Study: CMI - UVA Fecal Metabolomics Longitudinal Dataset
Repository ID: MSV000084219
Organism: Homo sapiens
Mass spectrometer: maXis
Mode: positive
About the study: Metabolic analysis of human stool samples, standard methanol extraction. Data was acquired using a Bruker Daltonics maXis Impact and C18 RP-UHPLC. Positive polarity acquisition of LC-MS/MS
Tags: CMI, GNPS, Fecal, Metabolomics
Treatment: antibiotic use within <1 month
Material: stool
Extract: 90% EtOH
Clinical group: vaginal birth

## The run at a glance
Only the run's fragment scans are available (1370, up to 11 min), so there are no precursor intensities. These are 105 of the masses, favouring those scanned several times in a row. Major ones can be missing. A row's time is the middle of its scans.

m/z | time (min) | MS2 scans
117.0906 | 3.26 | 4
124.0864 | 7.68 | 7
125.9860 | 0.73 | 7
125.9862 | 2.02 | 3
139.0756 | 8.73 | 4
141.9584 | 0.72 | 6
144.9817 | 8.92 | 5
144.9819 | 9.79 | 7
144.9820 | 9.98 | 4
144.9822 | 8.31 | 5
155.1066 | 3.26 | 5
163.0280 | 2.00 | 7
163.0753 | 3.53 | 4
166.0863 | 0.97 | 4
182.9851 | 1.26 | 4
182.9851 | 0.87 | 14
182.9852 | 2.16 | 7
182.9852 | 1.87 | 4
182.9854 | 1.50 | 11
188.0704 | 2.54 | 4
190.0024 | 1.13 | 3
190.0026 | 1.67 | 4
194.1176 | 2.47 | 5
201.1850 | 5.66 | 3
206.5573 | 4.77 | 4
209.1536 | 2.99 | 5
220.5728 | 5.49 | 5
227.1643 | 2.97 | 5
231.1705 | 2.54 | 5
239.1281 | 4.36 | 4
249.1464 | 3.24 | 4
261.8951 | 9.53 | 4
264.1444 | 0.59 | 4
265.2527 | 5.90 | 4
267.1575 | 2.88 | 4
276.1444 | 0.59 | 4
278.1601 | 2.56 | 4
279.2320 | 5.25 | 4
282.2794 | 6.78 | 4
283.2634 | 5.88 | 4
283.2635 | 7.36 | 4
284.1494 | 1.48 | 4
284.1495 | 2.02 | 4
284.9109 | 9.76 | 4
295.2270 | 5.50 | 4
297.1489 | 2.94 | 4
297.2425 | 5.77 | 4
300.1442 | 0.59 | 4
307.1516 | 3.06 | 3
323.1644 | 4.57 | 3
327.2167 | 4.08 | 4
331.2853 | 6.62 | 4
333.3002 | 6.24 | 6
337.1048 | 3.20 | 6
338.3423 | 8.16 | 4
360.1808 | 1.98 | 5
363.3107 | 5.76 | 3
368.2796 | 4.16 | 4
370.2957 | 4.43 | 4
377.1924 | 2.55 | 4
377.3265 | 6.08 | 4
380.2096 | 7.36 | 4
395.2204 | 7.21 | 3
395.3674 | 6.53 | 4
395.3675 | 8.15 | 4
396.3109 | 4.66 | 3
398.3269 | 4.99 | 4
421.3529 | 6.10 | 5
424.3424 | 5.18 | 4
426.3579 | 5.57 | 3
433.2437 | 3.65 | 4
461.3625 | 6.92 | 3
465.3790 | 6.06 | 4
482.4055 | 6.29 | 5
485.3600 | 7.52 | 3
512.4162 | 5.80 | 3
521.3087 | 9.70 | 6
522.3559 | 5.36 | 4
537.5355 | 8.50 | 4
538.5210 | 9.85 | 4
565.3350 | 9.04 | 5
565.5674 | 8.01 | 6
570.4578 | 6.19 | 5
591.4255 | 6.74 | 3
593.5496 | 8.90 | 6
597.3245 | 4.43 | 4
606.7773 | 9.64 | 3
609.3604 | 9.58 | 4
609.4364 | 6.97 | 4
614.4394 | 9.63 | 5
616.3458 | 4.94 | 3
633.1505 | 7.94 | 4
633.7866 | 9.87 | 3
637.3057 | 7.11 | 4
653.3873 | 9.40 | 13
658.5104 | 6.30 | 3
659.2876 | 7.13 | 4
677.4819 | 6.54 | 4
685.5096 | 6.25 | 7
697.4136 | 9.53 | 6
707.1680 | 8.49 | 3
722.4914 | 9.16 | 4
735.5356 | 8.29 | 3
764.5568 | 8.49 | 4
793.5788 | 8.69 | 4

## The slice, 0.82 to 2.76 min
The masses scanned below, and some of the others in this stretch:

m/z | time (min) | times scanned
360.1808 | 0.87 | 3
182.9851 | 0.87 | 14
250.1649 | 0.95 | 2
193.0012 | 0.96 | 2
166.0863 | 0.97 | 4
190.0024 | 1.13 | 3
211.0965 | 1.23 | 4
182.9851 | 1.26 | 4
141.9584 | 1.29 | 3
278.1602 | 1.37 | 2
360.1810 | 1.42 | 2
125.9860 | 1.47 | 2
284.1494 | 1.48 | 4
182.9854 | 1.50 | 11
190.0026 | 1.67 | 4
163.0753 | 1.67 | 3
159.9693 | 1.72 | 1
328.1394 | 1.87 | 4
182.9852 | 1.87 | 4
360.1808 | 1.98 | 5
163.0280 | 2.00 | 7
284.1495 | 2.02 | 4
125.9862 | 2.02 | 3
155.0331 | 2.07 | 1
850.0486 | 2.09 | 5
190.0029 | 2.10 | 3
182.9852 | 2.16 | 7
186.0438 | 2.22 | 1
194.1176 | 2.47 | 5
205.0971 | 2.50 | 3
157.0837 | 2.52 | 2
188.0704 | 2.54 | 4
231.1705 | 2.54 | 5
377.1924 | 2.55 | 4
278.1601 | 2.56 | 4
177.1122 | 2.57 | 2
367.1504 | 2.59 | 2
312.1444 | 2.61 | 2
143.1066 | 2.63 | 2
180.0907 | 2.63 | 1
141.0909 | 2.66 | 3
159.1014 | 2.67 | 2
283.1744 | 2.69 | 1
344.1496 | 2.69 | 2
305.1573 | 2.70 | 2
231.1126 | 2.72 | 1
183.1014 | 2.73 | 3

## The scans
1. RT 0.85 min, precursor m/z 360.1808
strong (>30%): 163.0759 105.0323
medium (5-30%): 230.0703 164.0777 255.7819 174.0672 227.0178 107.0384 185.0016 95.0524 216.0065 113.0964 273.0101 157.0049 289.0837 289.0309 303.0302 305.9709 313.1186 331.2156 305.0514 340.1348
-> The ion is C20H26NO5+.

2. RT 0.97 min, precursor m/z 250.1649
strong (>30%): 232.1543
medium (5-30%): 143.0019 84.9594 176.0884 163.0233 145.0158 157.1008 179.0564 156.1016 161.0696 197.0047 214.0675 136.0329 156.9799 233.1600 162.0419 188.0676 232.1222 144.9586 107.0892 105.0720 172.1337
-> Mass differences fit H2O to 232.1543. Assigned product ions: 232.1543 C11H22NO4+, 172.1337 C9H18NO2+, 156.1016 C8H14NO2+. Ion C11H24NO5+, likely [M+H]+ of C11H23NO5; structure open. Much of the strong signal is not assigned to this ion.

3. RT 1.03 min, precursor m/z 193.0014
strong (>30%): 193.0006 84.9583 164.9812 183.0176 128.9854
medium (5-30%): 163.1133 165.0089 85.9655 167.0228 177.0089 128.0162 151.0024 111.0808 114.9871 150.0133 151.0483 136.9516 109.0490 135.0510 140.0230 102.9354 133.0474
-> Mass differences fit CH2O2 + H2O to 128.9854.

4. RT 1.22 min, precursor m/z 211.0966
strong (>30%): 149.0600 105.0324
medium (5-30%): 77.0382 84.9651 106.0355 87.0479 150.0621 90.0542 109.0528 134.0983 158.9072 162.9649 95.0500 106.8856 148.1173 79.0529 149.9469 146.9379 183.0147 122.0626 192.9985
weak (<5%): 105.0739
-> Fragments: 149.0600 C9H9O2+, 105.0324 C7H5O+, 77.0382 C6H5+. Ion C11H15O4+, likely [M+H]+ of C11H14O4; structure open.
Ranked candidates for C11H14O4 [M+H]+: 2-(2-Hydroxyethoxy)ethyl benzoate, O=C(OCCOCCO)c1ccccc1 39%; 2-(methoxymethoxy)ethyl benzoate, COCOCCOC(=O)c1ccccc1 26%; 2-(1-hydroxyethoxy)ethyl benzoate, CC(O)OCCOC(=O)c1ccccc1 5%; something else 30%

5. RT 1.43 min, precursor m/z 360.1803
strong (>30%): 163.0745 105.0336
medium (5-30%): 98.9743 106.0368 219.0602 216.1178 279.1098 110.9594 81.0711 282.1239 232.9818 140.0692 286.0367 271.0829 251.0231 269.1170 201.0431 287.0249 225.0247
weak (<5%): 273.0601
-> Assigned ions: 269.1170 C17H17O3+, 163.0745 C10H11O2+, 105.0336 C7H5O+. The ion is C20H26NO5+.

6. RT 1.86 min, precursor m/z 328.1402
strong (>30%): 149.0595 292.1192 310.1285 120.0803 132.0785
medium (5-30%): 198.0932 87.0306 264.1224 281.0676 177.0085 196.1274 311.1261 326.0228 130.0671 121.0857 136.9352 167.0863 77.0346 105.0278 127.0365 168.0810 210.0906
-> Fragment formulas: 310.1285 C16H16N5O2+, 292.1192 C16H14N5O+, 210.0906 C14H12NO+, 168.0810 C12H10N+, 149.0595 C9H9O2+, 120.0803 C8H10N+. Best ion formula, uncertain: C16H18N5O3+.

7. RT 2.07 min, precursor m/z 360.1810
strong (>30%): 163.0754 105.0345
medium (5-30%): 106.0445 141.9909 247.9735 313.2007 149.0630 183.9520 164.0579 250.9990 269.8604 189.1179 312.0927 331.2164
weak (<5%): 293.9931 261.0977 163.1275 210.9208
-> The ion is C20H26NO5+.

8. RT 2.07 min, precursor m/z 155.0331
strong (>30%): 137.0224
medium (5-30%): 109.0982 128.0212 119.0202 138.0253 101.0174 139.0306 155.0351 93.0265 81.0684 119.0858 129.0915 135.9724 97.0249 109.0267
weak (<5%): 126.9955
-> Mass differences fit H2O to 137.0224, HCN to 128.0212. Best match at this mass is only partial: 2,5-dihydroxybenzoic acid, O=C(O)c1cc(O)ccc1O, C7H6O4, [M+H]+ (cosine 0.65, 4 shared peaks).

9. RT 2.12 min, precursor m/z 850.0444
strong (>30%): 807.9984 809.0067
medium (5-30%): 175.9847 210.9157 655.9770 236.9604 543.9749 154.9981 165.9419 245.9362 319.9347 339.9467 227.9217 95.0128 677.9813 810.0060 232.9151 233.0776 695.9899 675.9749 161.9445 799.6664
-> Mass differences fit C3H6 to 807.9984. By mass alone: 95.0128 C5H3O2+.

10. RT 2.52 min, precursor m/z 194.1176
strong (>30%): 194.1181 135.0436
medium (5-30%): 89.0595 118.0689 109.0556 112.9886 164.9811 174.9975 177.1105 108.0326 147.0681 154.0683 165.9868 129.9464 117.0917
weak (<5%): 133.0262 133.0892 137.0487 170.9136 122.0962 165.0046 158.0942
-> The ion is C11H16NO2+.

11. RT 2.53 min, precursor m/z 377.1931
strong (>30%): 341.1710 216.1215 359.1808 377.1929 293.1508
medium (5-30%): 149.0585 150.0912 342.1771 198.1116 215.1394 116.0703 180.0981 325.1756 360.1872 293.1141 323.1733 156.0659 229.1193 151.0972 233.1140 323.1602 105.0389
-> Ion C16H29N2O8+, likely [M+H]+ of C16H28N2O8; structure open. Likely class: Carboxylic acids and derivatives.
Ranked candidates for C16H28N2O8 [M+H]+: CC(C)C(NCC(=O)C(O)C(O)C(O)CO)C(=O)N1CCCC1C(=O)O (in silico) 11%; something else 89%

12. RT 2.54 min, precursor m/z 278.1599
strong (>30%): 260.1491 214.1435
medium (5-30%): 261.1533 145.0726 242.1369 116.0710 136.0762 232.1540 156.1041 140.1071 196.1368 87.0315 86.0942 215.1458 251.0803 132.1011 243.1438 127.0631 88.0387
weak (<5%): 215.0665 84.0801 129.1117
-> Assigned product ions: 260.1491 C12H22NO5+, 232.1540 C11H22NO4+, 214.1435 C11H20NO3+, 140.1071 C8H14NO+, 136.0762 C8H10NO+, 116.0710 C5H10NO2+. Ion C12H24NO6+, likely [M+H]+ of C12H23NO6; structure open.

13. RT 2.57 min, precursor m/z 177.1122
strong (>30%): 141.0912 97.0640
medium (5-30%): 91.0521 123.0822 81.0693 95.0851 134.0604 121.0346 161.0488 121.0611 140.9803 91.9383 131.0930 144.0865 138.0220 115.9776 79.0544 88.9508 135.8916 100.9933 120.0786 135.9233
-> The ion is C8H17O4+. Possibly formed in the source.

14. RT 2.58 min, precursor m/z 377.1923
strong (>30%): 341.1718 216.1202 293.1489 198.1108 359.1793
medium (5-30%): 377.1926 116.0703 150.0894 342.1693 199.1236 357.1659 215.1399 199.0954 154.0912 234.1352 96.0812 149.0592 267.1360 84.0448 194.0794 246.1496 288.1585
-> Peaks explained: 341.1718 C16H25N2O6+, 293.1489 C15H21N2O4+. Ion C16H29N2O8+, likely [M+H]+ of C16H28N2O8; structure open.
Ranked candidates for C16H28N2O8 [M+H]+: CC(C)C(NCC(=O)C(O)C(O)C(O)CO)C(=O)N1CCCC1C(=O)O (in silico) 11%; something else 89%

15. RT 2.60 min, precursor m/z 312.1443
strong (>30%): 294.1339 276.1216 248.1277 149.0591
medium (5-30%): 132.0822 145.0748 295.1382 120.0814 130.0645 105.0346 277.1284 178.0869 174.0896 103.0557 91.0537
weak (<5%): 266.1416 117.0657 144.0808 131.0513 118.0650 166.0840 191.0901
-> Peaks explained: 294.1339 C15H20NO5+, 276.1216 C15H18NO4+, 248.1277 C14H18NO3+. Ion C15H22NO6+, likely [M+H]+ of C15H21NO6; structure open.
Ranked candidates for C15H21NO6 [M+H]+: CC1OC(O)(CNC(Cc2ccccc2)C(=O)O)C(O)C1O (in silico) 13%; something else 87%

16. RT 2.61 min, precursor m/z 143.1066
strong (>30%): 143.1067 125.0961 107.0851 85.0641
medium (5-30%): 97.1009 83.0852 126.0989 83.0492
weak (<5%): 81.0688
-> Ion C8H15O2+, likely [M+H]+ of C8H14O2; structure open.

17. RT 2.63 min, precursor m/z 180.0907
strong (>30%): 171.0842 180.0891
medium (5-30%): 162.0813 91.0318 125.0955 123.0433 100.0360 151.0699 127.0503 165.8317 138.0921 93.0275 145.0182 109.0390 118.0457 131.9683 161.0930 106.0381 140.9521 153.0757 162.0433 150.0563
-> By mass alone: 127.0503 C5H7N2O2+, 109.0390 C5H5N2O+.

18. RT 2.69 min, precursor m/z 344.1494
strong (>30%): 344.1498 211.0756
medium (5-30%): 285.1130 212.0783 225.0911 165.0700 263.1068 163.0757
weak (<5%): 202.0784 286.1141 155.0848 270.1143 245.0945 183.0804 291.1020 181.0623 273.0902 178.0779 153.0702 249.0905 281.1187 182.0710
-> Assigned product ions: 285.1130 C17H17O4+, 211.0756 C14H11O2+. Best ion formula, uncertain: C19H22NO5+.

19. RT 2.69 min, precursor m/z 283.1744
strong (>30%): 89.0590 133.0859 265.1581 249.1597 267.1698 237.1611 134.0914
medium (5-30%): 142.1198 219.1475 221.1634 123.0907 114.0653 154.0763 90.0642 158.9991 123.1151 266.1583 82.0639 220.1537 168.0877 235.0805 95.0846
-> Tentatively Hexaethylene glycol, OCCOCCOCCOCCOCCOCCO (C12H26O7, [M+H]+). Much of the strong signal is not assigned to this ion.

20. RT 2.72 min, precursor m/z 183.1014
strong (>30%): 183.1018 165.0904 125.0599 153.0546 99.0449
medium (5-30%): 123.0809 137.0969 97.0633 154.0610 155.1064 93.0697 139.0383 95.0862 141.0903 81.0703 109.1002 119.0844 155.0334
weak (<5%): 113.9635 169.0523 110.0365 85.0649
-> Fragments: 165.0904 C10H13O2+, 153.0546 C8H9O3+, 125.0599 C7H9O2+. Ion C10H15O3+, likely [M+H]+ of C10H14O3; structure open.

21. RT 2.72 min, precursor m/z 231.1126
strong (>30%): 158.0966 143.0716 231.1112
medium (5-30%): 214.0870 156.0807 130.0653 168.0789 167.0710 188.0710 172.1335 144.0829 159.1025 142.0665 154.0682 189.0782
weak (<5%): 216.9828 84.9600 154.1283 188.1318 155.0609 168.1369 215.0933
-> Mass differences fit C2H5NO2 to 156.0807. Tentatively Tetrahydroharman-3-carboxylic acid, CC1NC(C(=O)O)Cc2c1[nH]c1ccccc21 (C13H14N2O2, [M+H]+). This scan alone may not settle the call.
Ranked candidates for C13H14N2O2 [M+H]+: Tetrahydroharman-3-carboxylic acid, CC1NC(C(=O)O)Cc2c1[nH]c1ccccc21 68%; CC1c2c([nH]c3ccccc23)CNC1C(=O)O 3%; something else 29%

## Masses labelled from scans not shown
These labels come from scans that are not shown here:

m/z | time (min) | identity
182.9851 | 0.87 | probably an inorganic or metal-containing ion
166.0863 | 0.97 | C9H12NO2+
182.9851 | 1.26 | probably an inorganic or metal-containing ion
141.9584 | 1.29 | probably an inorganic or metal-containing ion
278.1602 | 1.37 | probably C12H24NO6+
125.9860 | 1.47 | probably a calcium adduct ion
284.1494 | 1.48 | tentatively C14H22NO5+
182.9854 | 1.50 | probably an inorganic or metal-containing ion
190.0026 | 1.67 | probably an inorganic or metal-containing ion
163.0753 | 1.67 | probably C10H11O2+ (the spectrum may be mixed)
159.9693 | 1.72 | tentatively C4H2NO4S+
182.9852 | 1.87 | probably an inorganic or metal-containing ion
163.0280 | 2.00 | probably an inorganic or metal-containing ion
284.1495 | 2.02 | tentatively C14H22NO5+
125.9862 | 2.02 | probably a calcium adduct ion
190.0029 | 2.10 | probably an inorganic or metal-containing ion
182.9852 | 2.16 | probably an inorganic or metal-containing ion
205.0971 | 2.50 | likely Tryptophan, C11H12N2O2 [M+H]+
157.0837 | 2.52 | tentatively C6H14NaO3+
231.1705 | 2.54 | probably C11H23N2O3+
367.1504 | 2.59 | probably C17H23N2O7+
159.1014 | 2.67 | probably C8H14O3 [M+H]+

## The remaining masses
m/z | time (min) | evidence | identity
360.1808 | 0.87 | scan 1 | C20H26NO5+
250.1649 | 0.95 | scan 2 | probably C11H23NO5 [M+H]+ (the spectrum may be mixed)
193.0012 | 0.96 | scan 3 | unassigned
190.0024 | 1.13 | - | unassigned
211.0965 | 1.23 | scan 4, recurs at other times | probably C11H14O4 [M+H]+ (perhaps background, or a peak's tail)
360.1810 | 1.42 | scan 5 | C20H26NO5+
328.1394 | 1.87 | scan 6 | tentatively C16H18N5O3+
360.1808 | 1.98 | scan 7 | C20H26NO5+
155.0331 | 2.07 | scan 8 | unassigned
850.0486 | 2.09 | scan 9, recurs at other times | unassigned (perhaps background, or a peak's tail)
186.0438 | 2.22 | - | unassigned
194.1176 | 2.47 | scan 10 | C11H16NO2+
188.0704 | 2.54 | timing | probably [M+H-NH3]+ of the molecule that gives 205.0971 (likely Tryptophan)
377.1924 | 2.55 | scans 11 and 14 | probably C16H28N2O8 [M+H]+
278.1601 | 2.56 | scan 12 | probably C12H23NO6 [M+H]+
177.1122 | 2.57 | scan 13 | C8H17O4+
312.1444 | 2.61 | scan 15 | probably C15H21NO6 [M+H]+
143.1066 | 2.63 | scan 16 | probably C8H14O2 [M+H]+
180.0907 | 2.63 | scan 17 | unassigned
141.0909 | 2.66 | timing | probably [M+H-H2O]+ of the molecule that gives 159.1014 (C8H14O3)
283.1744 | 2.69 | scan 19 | tentatively Hexaethylene glycol, C12H26O7 [M+H]+ (the spectrum may be mixed), usually a lab contaminant
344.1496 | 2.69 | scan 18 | tentatively C19H22NO5+
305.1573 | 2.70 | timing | probably [M+Na]+ of the molecule that gives 283.1744 (tentatively Hexaethylene glycol), usually a lab contaminant
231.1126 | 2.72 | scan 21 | tentatively Tetrahydroharman-3-carboxylic acid, C13H14N2O2 [M+H]+
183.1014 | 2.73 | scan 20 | probably C10H14O3 [M+H]+

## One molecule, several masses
- At 2.50 min, 2 masses probably come from one molecule, likely Tryptophan (C11H12N2O2): 205.0971 [M+H]+ and 188.0704 [M+H-NH3]+.
- At 2.67 min, 2 masses probably come from one molecule, C8H14O3: 159.1014 [M+H]+ and 141.0909 [M+H-H2O]+.
- At 2.69 min, 2 masses probably come from one molecule, tentatively Hexaethylene glycol (C12H26O7), usually a lab contaminant: 283.1744 [M+H]+ and 305.1573 [M+Na]+.